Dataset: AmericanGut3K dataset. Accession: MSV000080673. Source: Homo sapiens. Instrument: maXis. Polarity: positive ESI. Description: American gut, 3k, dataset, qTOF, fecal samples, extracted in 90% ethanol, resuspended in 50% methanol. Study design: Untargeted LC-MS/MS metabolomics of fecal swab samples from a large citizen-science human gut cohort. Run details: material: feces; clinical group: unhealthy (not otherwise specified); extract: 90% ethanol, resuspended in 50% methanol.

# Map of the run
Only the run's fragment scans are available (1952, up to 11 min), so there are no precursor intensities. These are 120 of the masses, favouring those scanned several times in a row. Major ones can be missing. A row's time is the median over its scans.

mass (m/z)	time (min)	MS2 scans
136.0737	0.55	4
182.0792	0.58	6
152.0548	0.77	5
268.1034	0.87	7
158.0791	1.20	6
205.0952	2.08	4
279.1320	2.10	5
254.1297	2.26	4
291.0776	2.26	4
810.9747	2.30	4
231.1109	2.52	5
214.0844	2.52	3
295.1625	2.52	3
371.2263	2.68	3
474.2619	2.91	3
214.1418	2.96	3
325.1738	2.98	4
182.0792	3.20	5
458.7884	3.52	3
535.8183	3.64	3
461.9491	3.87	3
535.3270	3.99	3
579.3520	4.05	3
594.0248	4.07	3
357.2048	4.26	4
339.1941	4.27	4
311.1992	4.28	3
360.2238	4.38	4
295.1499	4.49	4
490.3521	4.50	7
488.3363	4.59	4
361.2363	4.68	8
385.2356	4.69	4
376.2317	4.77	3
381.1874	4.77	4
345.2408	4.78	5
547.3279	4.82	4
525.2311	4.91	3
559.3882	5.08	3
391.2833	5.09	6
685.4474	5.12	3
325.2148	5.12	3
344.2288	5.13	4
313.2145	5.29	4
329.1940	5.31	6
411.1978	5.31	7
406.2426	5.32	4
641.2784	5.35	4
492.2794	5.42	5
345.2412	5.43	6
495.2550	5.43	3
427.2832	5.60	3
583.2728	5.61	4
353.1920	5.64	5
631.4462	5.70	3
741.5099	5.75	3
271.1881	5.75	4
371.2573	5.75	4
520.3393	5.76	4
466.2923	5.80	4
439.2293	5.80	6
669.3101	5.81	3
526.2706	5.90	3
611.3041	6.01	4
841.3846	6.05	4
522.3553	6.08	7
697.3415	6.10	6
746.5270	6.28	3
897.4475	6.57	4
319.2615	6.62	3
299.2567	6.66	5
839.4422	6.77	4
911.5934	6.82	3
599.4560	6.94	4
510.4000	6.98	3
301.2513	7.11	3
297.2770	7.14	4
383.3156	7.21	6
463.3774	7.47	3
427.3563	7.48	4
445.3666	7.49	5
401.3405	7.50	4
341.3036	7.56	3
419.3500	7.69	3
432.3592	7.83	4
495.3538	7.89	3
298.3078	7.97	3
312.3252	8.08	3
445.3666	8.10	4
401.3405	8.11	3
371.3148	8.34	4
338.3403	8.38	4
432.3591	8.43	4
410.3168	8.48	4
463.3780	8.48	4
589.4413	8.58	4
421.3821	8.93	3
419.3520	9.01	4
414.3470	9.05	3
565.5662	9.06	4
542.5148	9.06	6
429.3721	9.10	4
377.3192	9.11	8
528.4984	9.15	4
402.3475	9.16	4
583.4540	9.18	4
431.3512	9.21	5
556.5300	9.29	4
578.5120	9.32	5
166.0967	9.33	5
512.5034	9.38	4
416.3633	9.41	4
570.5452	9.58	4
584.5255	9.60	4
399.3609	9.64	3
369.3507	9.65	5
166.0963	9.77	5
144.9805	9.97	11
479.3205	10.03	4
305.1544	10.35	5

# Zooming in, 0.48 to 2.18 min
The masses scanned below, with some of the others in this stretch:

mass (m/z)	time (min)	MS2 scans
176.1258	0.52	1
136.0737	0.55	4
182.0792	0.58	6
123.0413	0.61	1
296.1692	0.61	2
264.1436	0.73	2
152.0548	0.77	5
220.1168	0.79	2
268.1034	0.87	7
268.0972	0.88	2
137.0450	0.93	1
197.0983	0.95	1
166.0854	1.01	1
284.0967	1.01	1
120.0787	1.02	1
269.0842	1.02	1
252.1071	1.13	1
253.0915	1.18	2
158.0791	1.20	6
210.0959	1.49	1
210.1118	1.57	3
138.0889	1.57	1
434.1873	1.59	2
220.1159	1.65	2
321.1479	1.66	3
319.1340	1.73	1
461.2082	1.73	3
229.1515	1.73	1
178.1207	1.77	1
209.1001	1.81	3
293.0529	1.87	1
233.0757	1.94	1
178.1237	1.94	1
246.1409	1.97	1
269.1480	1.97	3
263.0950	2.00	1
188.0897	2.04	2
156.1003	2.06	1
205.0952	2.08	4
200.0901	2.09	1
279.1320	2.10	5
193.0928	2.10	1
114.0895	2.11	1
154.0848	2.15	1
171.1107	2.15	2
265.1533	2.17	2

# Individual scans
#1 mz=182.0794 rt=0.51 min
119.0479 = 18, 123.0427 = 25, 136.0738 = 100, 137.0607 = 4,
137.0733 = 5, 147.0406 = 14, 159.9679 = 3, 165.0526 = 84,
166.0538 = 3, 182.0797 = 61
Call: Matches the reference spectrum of Tyrosine. Formula C9H11NO3, ion [M+H]+, structure NC(Cc1ccc(O)cc1)C(=O)O. Regioisomers cannot be ruled out by MS2. Class: Carboxylic acids and derivatives.
Assigned peaks: 182.0797 C9H12NO3+ (precursor); 165.0526 C9H9O3+ loss of NH3; 136.0738 C8H10NO+ loss of CH2O2; 123.0427 C7H7O2+ loss of C2H5NO; 119.0479 C8H7O+ loss of CH5NO2

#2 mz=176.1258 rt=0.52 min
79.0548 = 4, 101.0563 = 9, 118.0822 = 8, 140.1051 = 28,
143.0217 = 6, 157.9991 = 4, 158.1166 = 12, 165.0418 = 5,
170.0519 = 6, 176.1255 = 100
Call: Best ion formula, uncertain: C8H18NO3+.

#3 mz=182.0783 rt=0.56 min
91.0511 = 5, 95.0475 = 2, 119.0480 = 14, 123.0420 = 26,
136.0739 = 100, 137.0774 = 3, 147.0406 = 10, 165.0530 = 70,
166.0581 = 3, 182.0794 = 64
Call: C9H11NO3, seen as [M+H]+; assigned to Tyrosine, NC(Cc1ccc(O)cc1)C(=O)O. (p = 0.94). Likely class: Carboxylic acids and derivatives.
Assigned peaks: 182.0794 C9H12NO3+ (precursor); 165.0530 C9H9O3+ loss of NH3; 136.0739 C8H10NO+ tyrosine immonium; 123.0420 C7H7O2+ loss of C2H5NO; 119.0480 C8H7O+ loss of CH5NO2
Ranked candidates for C9H11NO3 [M+H]+: Tyrosine, NC(Cc1ccc(O)cc1)C(=O)O (0.94); none of these (0.06)

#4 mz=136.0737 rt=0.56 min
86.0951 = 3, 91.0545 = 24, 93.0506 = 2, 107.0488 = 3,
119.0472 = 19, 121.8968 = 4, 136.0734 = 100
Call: Ion formula C8H10NO+; adduct and structure open. May be an in-source fragment. (p = 1.00).
Assigned peaks: 136.0734 C8H10NO+ (precursor); 119.0472 C8H7O+ loss of NH3; 107.0488 C7H7O+ loss of CH3N; 91.0545 C7H7+ loss of CH3NO

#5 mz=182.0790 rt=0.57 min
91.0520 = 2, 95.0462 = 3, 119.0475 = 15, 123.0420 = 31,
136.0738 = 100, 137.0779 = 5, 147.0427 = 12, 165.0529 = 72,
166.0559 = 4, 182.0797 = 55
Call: C9H11NO3, seen as [M+H]+; assigned to Tyrosine, NC(Cc1ccc(O)cc1)C(=O)O. (p = 0.94). Likely class: Carboxylic acids and derivatives.
Assigned peaks: 182.0797 C9H12NO3+ (precursor); 165.0529 C9H9O3+ loss of NH3; 147.0427 C9H7O2+ loss of H2O + NH3; 136.0738 C8H10NO+ tyrosine immonium; 123.0420 C7H7O2+ loss of C2H5NO; 119.0475 C8H7O+ loss of CH5NO2
Ranked candidates for C9H11NO3 [M+H]+: Tyrosine, NC(Cc1ccc(O)cc1)C(=O)O (0.94); none of these (0.06)

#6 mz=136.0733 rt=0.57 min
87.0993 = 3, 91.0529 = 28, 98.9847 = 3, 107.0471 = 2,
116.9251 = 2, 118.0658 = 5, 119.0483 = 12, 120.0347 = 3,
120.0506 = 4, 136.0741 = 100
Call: Ion formula C8H10NO+; adduct and structure open. May be an in-source fragment. (p = 1.00).
Assigned peaks: 136.0741 C8H10NO+ (precursor); 119.0483 C8H7O+ loss of NH3; 118.0658 C8H8N+ loss of H2O; 107.0471 C7H7O+ loss of CH3N; 91.0529 C7H7+ loss of CH3NO

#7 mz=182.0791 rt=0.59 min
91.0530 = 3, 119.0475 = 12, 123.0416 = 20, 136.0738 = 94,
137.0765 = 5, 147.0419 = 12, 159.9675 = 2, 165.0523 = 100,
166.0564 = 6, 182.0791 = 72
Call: C9H11NO3, seen as [M+H]+; assigned to Tyrosine, NC(Cc1ccc(O)cc1)C(=O)O. (p = 0.94). Likely class: Carboxylic acids and derivatives.
Assigned peaks: 182.0791 C9H12NO3+ (precursor); 165.0523 C9H9O3+ loss of NH3; 147.0419 C9H7O2+ loss of H2O + NH3; 136.0738 C8H10NO+ tyrosine immonium; 123.0416 C7H7O2+ loss of C2H5NO; 119.0475 C8H7O+ loss of CH5NO2
Ranked candidates for C9H11NO3 [M+H]+: Tyrosine, NC(Cc1ccc(O)cc1)C(=O)O (0.94); none of these (0.06)

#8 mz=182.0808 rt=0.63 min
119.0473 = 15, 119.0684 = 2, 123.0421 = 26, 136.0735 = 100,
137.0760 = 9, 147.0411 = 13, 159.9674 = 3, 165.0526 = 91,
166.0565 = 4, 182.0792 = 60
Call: Neutral formula C9H11NO3 ([M+H]+); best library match Tyrosine, SMILES NC(Cc1ccc(O)cc1)C(=O)O. A positional isomer or stereoisomer could give the same spectrum. Class: Carboxylic acids and derivatives.
Assigned peaks: 182.0792 C9H12NO3+ (precursor); 165.0526 C9H9O3+ loss of NH3; 147.0411 C9H7O2+ loss of H2O + NH3; 136.0735 C8H10NO+ loss of CH2O2; 123.0421 C7H7O2+ loss of C2H5NO; 119.0473 C8H7O+ loss of CH5NO2

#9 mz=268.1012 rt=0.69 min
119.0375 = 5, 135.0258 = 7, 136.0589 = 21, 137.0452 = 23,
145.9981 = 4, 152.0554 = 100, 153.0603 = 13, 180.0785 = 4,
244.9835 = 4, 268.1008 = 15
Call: C10H14N5O4+; most likely C10H13N5O4 as [M+H]+. No structure assigned. (p = 0.70).
Assigned peaks: 268.1008 C10H14N5O4+ (precursor); 152.0554 C5H6N5O+; 137.0452 C5H5N4O+
Ranked candidates for C10H13N5O4 [M+H]+: 2'-Deoxyguanosine, N=c1nc(O)c2ncn(C3CC(O)C(CO)O3)c2[nH]1 (0.20); Oxetanocin G, N=c1nc(O)c2ncn(C3OC(CO)C3CO)c2[nH]1 (0.06); Nc1ncnc2c1N=C[N+]2([O-])C1OC(CO)CC1O (0.04); Nc1nc(=O)c2ncn(C3OC(CO)CC3O)c2[nH]1 (0.04); none of these (0.66)

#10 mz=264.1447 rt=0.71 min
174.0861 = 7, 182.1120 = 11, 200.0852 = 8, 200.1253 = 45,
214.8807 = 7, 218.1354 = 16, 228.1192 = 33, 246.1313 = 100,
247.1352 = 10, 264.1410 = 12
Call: C11H22NO6+; most likely C11H21NO6 as [M+H]+. No structure assigned. (p = 0.93). Likely class: Carboxylic acids and derivatives.
Assigned peaks: 264.1410 C11H22NO6+ (precursor); 246.1313 C11H20NO5+ loss of H2O; 228.1192 C11H18NO4+ loss of 2 H2O; 218.1354 C10H20NO4+ loss of CH2O2; 200.1253 C10H18NO3+ loss of CH2O2 + H2O
Ranked candidates for C11H21NO6 [M+H]+: CC(C)CC(NCC(=O)C(O)C(O)CO)C(=O)O (0.19); CC(C)CC(NCC1(O)OCC(O)C1O)C(=O)O (in silico) (0.11); CCC(C)C(NCC(=O)C(O)C(O)CO)C(=O)O (0.04); none of these (0.66)

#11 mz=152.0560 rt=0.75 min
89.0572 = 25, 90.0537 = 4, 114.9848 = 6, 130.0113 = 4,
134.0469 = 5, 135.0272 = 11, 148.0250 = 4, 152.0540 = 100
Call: Ion formula C5H6N5O+; adduct and structure open. A better scan would help confirm this.

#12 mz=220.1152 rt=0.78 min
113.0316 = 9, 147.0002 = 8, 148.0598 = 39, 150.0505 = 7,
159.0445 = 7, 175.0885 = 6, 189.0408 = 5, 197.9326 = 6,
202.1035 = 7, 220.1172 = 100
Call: C10H14N5O+; most likely C10H13N5O as [M+H]+. No structure assigned. (p = 0.81). Likely class: Imidazopyrimidines. A better scan would help confirm this.
Assigned peaks: 220.1172 C10H14N5O+ (precursor); 148.0598 C6H6N5+ loss of C4H8O
Ranked candidates for C10H13N5O [M+H]+: Zeatin, CC(=CCNc1nc[nH]c2ncnc1-2)CO (0.35); none of these (0.65)

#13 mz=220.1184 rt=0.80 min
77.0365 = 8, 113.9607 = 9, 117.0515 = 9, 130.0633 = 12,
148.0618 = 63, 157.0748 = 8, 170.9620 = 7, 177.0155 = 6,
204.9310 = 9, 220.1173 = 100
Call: C10H14N5O+; most likely C10H13N5O as [M+H]+. No structure assigned. (p = 0.83). Likely class: Imidazopyrimidines. A better scan would help confirm this.
Assigned peaks: 220.1173 C10H14N5O+ (precursor); 77.0365 C6H5+
Ranked candidates for C10H13N5O [M+H]+: Zeatin, CC(=CCNc1nc[nH]c2ncnc1-2)CO (0.35); none of these (0.65)

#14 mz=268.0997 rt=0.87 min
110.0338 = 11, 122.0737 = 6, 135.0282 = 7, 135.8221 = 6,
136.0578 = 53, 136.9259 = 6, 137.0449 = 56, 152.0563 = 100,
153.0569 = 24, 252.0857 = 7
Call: C10H14N5O4+; most likely C10H13N5O4 as [M+H]+. No structure assigned. (p = 0.95). Likely class: Purine nucleosides.
Assigned peaks: 152.0563 C5H6N5O+; 137.0449 C5H5N4O+; 135.0282 C5H3N4O+; 110.0338 C4H4N3O+
Ranked candidates for C10H13N5O4 [M+H]+: 2'-Deoxyguanosine, N=c1nc(O)c2ncn(C3CC(O)C(CO)O3)c2[nH]1 (0.14); none of these (0.86)

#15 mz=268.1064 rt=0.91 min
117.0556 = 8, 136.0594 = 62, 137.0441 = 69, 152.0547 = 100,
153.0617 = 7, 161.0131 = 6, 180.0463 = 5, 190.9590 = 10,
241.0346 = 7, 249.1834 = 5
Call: C10H14N5O4+; most likely C10H13N5O4 as [M+H]+. No structure assigned. (p = 0.96). Likely class: Purine nucleosides.
Assigned peaks: 152.0547 C5H6N5O+; 137.0441 C5H5N4O+
Ranked candidates for C10H13N5O4 [M+H]+: 2'-Deoxyguanosine, N=c1nc(O)c2ncn(C3CC(O)C(CO)O3)c2[nH]1 (0.14); none of these (0.86)

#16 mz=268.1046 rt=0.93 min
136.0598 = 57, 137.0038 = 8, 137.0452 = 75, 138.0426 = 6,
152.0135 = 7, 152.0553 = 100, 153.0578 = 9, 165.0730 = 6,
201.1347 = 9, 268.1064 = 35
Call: C10H14N5O4+; most likely C10H13N5O4 as [M+H]+. No structure assigned. (p = 0.71). Likely class: Purine nucleosides.
Assigned peaks: 152.0553 C5H6N5O+; 137.0452 C5H5N4O+
Ranked candidates for C10H13N5O4 [M+H]+: 2'-Deoxyguanosine, N=c1nc(O)c2ncn(C3CC(O)C(CO)O3)c2[nH]1 (0.13); Adenosine, Nc1ncnc2c1ncn2C1OC(CO)C(O)C1O (0.07); Nc1nc(=O)c2ncn(C3OC(CO)CC3O)c2[nH]1 (0.05); Oxetanocin G, N=c1nc(O)c2ncn(C3OC(CO)C3CO)c2[nH]1 (0.03); none of these (0.72)

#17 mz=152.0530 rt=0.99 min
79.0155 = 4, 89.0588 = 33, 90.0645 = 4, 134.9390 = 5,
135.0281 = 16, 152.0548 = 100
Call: Best ion formula, uncertain: C4H10NO5+. A better scan would help confirm this.

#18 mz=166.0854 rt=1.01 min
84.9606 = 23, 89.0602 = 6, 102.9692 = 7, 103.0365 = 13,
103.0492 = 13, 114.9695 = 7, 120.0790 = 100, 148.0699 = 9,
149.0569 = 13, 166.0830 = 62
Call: C9H11NO2, seen as [M+H]+; assigned to Phenylalanine, NC(Cc1ccccc1)C(=O)O. (p = 0.90). Likely class: Carboxylic acids and derivatives. A better scan would help confirm this.
Assigned peaks: 166.0830 C9H12NO2+ (precursor); 149.0569 C9H9O2+ loss of NH3; 120.0790 C8H10N+ phenylalanine immonium
Ranked candidates for C9H11NO2 [M+H]+: Phenylalanine, NC(Cc1ccccc1)C(=O)O (0.90); none of these (0.10)

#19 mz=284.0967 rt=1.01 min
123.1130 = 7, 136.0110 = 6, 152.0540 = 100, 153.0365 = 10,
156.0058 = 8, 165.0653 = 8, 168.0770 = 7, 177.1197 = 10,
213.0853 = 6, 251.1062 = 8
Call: C10H14N5O5+; most likely C10H13N5O5 as [M+H]+. No structure assigned. (p = 0.76).
Assigned peaks: 213.0853 C9H13N2O4+ loss of CHN3O; 165.0653 C8H9N2O2+
Ranked candidates for C10H13N5O5 [M+H]+: 7-beta-Ribofuranosylguanine, Nc1nc2ncn(C3OC(CO)C(O)C3O)c2c(=O)[nH]1 (0.06); Guanosine, Nc1nc2c(ncn2C2OC(CO)C(O)C2O)c(=O)[nH]1 (0.05); none of these (0.89)

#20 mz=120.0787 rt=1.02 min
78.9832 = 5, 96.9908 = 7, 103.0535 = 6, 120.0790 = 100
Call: Best ion formula, uncertain: C8H10N+.

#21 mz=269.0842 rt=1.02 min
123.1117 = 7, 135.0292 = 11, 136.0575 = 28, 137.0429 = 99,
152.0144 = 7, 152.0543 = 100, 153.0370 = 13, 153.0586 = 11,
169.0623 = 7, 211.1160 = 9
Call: Likely Inosine, O=c1nc[nH]c2c1ncn2C1OC(CO)C(O)C1O (C10H12N4O5, [M+H]+). (p = 0.77). Likely class: Purine nucleosides.
Assigned peaks: 152.0543 C4H10NO5+
Ranked candidates for C10H12N4O5 [M+H]+: Inosine, O=c1nc[nH]c2c1ncn2C1OC(CO)C(O)C1O (0.77); Allopurinol riboside, OCC1OC(n2ncc3c(O)ncnc32)C(O)C1O (0.04); none of these (0.19)

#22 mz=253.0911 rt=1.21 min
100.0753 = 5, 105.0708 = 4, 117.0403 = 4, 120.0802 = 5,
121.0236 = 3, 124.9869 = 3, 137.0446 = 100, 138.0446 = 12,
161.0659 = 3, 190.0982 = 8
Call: [M+H]+ of C10H12N4O4; probably Deoxyinosine, O=c1[nH]cnc2c1ncn2C1CC(O)C(CO)O1 or a near isomer. (p = 0.70).
Assigned peaks: 137.0446 C5H5N4O+; 120.0802 C8H10N+; 100.0753 C5H10NO+
Ranked candidates for C10H12N4O4 [M+H]+: Deoxyinosine, O=c1[nH]cnc2c1ncn2C1CC(O)C(CO)O1 (0.36); none of these (0.64)

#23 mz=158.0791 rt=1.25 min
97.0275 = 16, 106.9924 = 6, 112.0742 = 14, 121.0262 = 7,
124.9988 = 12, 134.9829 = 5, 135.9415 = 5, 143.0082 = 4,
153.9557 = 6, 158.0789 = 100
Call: Ion formula C7H12NO3+; adduct and structure open. A better scan would help confirm this.

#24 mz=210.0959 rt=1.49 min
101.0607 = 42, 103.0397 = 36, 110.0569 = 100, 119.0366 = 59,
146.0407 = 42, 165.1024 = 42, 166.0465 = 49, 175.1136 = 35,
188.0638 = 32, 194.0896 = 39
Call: Ion formula C7H16NO6+; adduct and structure open. A better scan would help confirm this.

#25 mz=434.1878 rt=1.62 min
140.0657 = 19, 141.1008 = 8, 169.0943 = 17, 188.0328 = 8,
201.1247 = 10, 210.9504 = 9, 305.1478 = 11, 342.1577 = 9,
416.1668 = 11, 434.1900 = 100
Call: [M+H]+ of C25H27N3O2S; best candidate, uncertain: Brexpiprazole, O=c1ccc2ccc(OCCCCN3CCN(c4cccc5sccc45)CC3)cc2[nH]1. (p = 0.56).
Assigned peaks: 434.1900 C25H28N3O2S+ (precursor); 305.1478 C21H21O2+; 201.1247 C14H17O+; 169.0943 C8H13N2O2+; 141.1008 C7H13N2O+
Ranked candidates for C25H27N3O2S [M+H]+: Brexpiprazole, O=c1ccc2ccc(OCCCCN3CCN(c4cccc5sccc45)CC3)cc2[nH]1 (0.56); none of these (0.44)

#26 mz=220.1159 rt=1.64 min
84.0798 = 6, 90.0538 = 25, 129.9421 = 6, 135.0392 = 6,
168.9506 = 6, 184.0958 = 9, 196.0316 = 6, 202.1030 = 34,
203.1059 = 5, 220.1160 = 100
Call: C9H18NO5+; most likely C9H17NO5 as [M+H]+. No structure assigned.

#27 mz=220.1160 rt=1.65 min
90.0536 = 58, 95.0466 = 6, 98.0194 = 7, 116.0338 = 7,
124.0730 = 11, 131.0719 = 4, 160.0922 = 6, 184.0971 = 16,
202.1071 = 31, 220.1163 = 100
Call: Level 3: C9H17NO5 | [M+H]+ | pantothenic acid or isomer | CC(C)(CO)C(O)C(=O)NCCC(=O)O. Class: Organic oxygen compounds / Organooxygen compounds.
Assigned peaks: 220.1163 C9H18NO5+ (precursor); 202.1071 C9H16NO4+ loss of H2O; 184.0971 C9H14NO3+ loss of 2 H2O; 124.0730 C7H10NO+; 116.0338 C4H6NO3+; 95.0466 C6H7O+; 90.0536 C3H8NO2+

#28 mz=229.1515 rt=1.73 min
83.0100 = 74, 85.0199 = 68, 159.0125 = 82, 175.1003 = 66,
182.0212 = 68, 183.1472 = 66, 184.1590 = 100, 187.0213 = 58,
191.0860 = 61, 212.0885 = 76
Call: Best ion formula, uncertain: C11H21N2O3+. A better scan would help confirm this. Some main peaks are unassigned, so the spectrum may be mixed.

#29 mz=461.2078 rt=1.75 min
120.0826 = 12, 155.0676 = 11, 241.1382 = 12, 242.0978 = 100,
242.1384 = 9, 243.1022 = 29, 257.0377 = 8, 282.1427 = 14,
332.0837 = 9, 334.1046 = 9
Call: Best ion formula, uncertain: C18H34N2NaO10+. This ion alone may not settle the call. (p = 0.72).
Assigned peaks: 334.1046 C11H21NNaO9+; 257.0377 C7H10N2NaO7+; 242.1384 C12H20NO4+

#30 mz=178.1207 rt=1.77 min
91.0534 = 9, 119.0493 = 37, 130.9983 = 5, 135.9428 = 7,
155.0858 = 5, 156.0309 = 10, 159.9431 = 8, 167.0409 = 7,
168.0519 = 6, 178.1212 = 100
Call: Best ion formula, uncertain: C11H16NO+.

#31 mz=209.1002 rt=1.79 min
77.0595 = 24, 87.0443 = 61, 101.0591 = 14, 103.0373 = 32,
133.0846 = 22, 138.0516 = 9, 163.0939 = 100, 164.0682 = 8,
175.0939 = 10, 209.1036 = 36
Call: Ion formula C8H17O6+; adduct and structure open. (p = 0.91).
Assigned peaks: 163.0939 C7H15O4+ loss of CH2O2; 133.0846 C6H13O3+ loss of C2H4O3; 103.0373 C4H7O3+; 101.0591 C5H9O2+; 87.0443 C4H7O2+; 77.0595 C3H9O2+

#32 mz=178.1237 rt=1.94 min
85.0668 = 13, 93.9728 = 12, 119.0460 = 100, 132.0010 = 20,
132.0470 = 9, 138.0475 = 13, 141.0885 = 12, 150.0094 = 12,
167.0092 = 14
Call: Best ion formula, uncertain: C11H16NO+. A better scan would help confirm this.

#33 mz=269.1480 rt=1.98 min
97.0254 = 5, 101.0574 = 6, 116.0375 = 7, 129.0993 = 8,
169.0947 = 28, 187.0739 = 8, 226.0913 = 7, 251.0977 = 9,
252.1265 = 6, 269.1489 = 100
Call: Best ion formula, uncertain: C13H21N2O4+. This ion alone may not settle the call. (p = 0.59).
Assigned peaks: 269.1489 C13H21N2O4+ (precursor); 187.0739 C12H11O2+; 169.0947 C8H13N2O2+; 101.0574 C5H9O2+

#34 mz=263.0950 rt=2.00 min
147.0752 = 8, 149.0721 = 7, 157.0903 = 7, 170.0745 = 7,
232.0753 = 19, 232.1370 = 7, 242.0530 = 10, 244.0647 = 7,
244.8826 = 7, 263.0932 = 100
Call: Ion formula C12H15N4OS+; adduct and structure open. A better scan would help confirm this.

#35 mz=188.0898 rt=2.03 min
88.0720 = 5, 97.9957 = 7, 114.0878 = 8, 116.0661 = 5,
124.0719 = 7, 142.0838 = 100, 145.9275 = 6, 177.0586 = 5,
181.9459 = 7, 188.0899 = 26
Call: Mass differences fit CH2O2 to 142.0838. Tentative formulas, best first: C8H14NO4+ 0.75. The first would be C8H13NO4 as [M+H]+. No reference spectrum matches.

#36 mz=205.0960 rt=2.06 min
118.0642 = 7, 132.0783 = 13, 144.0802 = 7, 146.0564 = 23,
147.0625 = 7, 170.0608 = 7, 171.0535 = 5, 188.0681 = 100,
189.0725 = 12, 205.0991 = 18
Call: C11H12N2O2, [M+H]+: Tryptophan or an isomer (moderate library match). NC(Cc1c[nH]c2ccccc12)C(=O)O Alternative with the same formula: O=C(O)CNCc1c[nH]c2ccccc12. (Organoheterocyclic compounds / Indoles and derivatives).
Assigned peaks: 188.0681 C11H10NO2+ loss of NH3; 144.0802 C10H10N+ loss of CH3NO2; 132.0783 C9H10N+ loss of C2H3NO2; 118.0642 C8H8N+ loss of C3H5NO2

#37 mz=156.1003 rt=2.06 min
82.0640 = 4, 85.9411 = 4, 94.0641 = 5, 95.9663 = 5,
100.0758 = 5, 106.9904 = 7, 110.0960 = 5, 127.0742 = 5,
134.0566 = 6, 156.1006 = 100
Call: Best ion formula, uncertain: C8H14NO2+. A better scan would help confirm this.

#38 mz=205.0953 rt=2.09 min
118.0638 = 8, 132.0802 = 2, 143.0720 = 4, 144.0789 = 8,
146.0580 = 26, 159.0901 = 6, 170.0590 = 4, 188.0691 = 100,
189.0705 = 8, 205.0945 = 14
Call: C11H12N2O2, seen as [M+H]+. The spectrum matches Tryptophan, c1[nH]c2ccccc2c1CC(N)C(=O)O (MSI level 2). The spectrum does not separate it from O=C(O)CNCc1c[nH]c2ccccc12. Class: Indoles and derivatives.
Assigned peaks: 205.0945 C11H13N2O2+ (precursor); 188.0691 C11H10NO2+ loss of NH3; 170.0590 C11H8NO+ loss of H2O + NH3; 159.0901 C10H11N2+ loss of CH2O2; 146.0580 C9H8NO+ loss of C2H5NO; 144.0789 C10H10N+ loss of CH3NO2; 132.0802 C9H10N+ loss of C2H3NO2; 118.0638 C8H8N+ loss of C3H5NO2

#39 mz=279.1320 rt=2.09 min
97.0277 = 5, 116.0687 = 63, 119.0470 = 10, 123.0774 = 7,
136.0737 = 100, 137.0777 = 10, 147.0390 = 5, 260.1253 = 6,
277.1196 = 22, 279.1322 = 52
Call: Level 3: C14H18N2O4 | [M+H]+ | tyrosyl-proline or isomer | c1cc(CC(N)C(=O)N2CCCC2C(=O)O)ccc1O. Belongs to Organic acids and derivatives > Carboxylic acids and derivatives.
Assigned peaks: 279.1322 C14H19N2O4+ (precursor); 147.0390 C4H7N2O4+; 136.0737 C8H10NO+; 119.0470 C8H7O+; 116.0687 C5H10NO2+

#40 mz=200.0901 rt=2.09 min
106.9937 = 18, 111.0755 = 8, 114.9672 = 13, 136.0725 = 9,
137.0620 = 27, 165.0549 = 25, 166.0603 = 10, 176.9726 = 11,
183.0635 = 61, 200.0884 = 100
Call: Best ion formula, uncertain: C9H14NO4+. (p = 0.65).
Assigned peaks: 200.0884 C9H14NO4+ (precursor); 183.0635 C9H11O4+ loss of NH3; 165.0549 C9H9O3+ loss of H2O + NH3

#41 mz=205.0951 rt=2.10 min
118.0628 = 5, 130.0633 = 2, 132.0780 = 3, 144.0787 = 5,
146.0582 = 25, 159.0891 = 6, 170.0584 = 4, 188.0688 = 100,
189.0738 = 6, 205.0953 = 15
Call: Likely Tryptophan, NC(Cc1c[nH]c2ccccc12)C(=O)O (C11H12N2O2, [M+H]+). (p = 0.84). Likely class: Indoles and derivatives.
Assigned peaks: 205.0953 C11H13N2O2+ (precursor); 188.0688 C11H10NO2+ loss of NH3; 159.0891 C10H11N2+ tryptophan immonium; 146.0582 C9H8NO+ loss of C2H5NO; 144.0787 C10H10N+ loss of CH3NO2; 118.0628 C8H8N+ loss of C3H5NO2
Ranked candidates for C11H12N2O2 [M+H]+: Tryptophan, NC(Cc1c[nH]c2ccccc12)C(=O)O (0.84); none of these (0.16)

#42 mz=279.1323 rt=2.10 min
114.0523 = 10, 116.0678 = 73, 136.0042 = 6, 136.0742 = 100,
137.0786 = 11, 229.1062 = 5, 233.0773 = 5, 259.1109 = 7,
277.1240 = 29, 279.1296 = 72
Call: [M+H]+ of C14H18N2O4. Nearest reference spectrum tyrosyl-proline, OC(=O)C1CCCN1C(=O)C(N)Cc1ccc(O)cc1; the fit is partial, so an isomer is as likely. Class: Carboxylic acids and derivatives.
Assigned peaks: 279.1296 C14H19N2O4+ (precursor); 136.0742 C8H10NO+; 116.0678 C5H10NO2+; 114.0523 C5H8NO2+

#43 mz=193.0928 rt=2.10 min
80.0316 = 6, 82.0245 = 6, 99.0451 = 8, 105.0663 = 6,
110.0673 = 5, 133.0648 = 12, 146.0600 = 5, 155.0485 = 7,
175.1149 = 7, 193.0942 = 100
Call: Best ion formula, uncertain: C8H14N2NaO2+. A better scan would help confirm this.

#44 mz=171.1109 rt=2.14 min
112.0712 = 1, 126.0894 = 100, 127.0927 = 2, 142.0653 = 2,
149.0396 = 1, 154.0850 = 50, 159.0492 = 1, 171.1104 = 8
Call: C8H14N2O2, seen as [M+H]+; assigned to Levetiracetam, CCC(C(N)=O)N1CCCC1=O. (p = 0.94).
Assigned peaks: 171.1104 C8H15N2O2+ (precursor); 154.0850 C8H12NO2+ loss of NH3; 126.0894 C7H12NO+ loss of CH3NO
Ranked candidates for C8H14N2O2 [M+H]+: Levetiracetam, CCC(C(N)=O)N1CCCC1=O (0.94); none of these (0.06)

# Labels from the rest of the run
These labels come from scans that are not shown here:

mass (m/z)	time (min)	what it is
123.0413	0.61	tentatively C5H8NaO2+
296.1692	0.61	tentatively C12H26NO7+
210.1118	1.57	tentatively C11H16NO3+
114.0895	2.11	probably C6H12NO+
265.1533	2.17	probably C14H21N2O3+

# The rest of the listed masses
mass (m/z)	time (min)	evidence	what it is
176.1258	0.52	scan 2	tentatively C8H18NO3+
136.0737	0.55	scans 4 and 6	C8H10NO+
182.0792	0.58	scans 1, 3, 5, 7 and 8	putatively Tyrosine, C9H11NO3 [M+H]+
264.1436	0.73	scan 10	probably C11H21NO6 [M+H]+
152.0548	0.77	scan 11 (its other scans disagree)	probably C5H6N5O+
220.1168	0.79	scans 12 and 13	probably C10H13N5O [M+H]+
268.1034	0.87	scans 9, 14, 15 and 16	probably C10H13N5O4 [M+H]+
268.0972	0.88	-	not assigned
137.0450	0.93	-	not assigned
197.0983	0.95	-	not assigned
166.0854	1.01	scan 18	likely Phenylalanine, C9H11NO2 [M+H]+
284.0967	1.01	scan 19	probably C10H13N5O5 [M+H]+
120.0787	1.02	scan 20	tentatively C8H10N+
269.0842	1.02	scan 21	likely Inosine, C10H12N4O5 [M+H]+
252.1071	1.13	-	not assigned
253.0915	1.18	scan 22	likely Deoxyinosine or an isomer, C10H12N4O4 [M+H]+
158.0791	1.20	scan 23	probably C7H12NO3+
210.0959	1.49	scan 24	probably C7H16NO6+
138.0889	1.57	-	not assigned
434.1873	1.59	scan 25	tentatively Brexpiprazole, C25H27N3O2S [M+H]+
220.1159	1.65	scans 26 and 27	tentatively pantothenic acid or an isomer, C9H17NO5 [M+H]+
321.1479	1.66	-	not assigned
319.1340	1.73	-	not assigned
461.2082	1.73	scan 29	tentatively C18H34N2NaO10+
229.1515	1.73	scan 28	tentatively C11H21N2O3+ (the spectrum may be mixed)
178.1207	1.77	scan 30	tentatively C11H16NO+
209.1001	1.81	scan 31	C8H17O6+
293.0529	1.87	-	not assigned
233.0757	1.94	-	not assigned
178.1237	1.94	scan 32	tentatively C11H16NO+
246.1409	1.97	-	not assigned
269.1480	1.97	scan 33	tentatively C13H21N2O4+
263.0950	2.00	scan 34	probably C12H15N4OS+
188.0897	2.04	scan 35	not assigned
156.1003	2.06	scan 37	tentatively C8H14NO2+
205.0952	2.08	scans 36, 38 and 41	putatively Tryptophan or an isomer, C11H12N2O2 [M+H]+
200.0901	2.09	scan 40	tentatively C9H14NO4+
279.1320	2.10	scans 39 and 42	tentatively tyrosyl-proline or an isomer, C14H18N2O4 [M+H]+
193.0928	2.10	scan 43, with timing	probably [M+Na]+ of the molecule that gives 171.1107 (Levetiracetam)
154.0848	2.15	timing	probably [M+H-NH3]+ of the molecule that gives 171.1107 (Levetiracetam)
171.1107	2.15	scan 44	Levetiracetam, C8H14N2O2 [M+H]+

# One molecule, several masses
- At 2.15 min, 3 masses probably come from one molecule, Levetiracetam (C8H14N2O2): 171.1107 [M+H]+, 193.0928 [M+Na]+ and 154.0848 [M+H-NH3]+.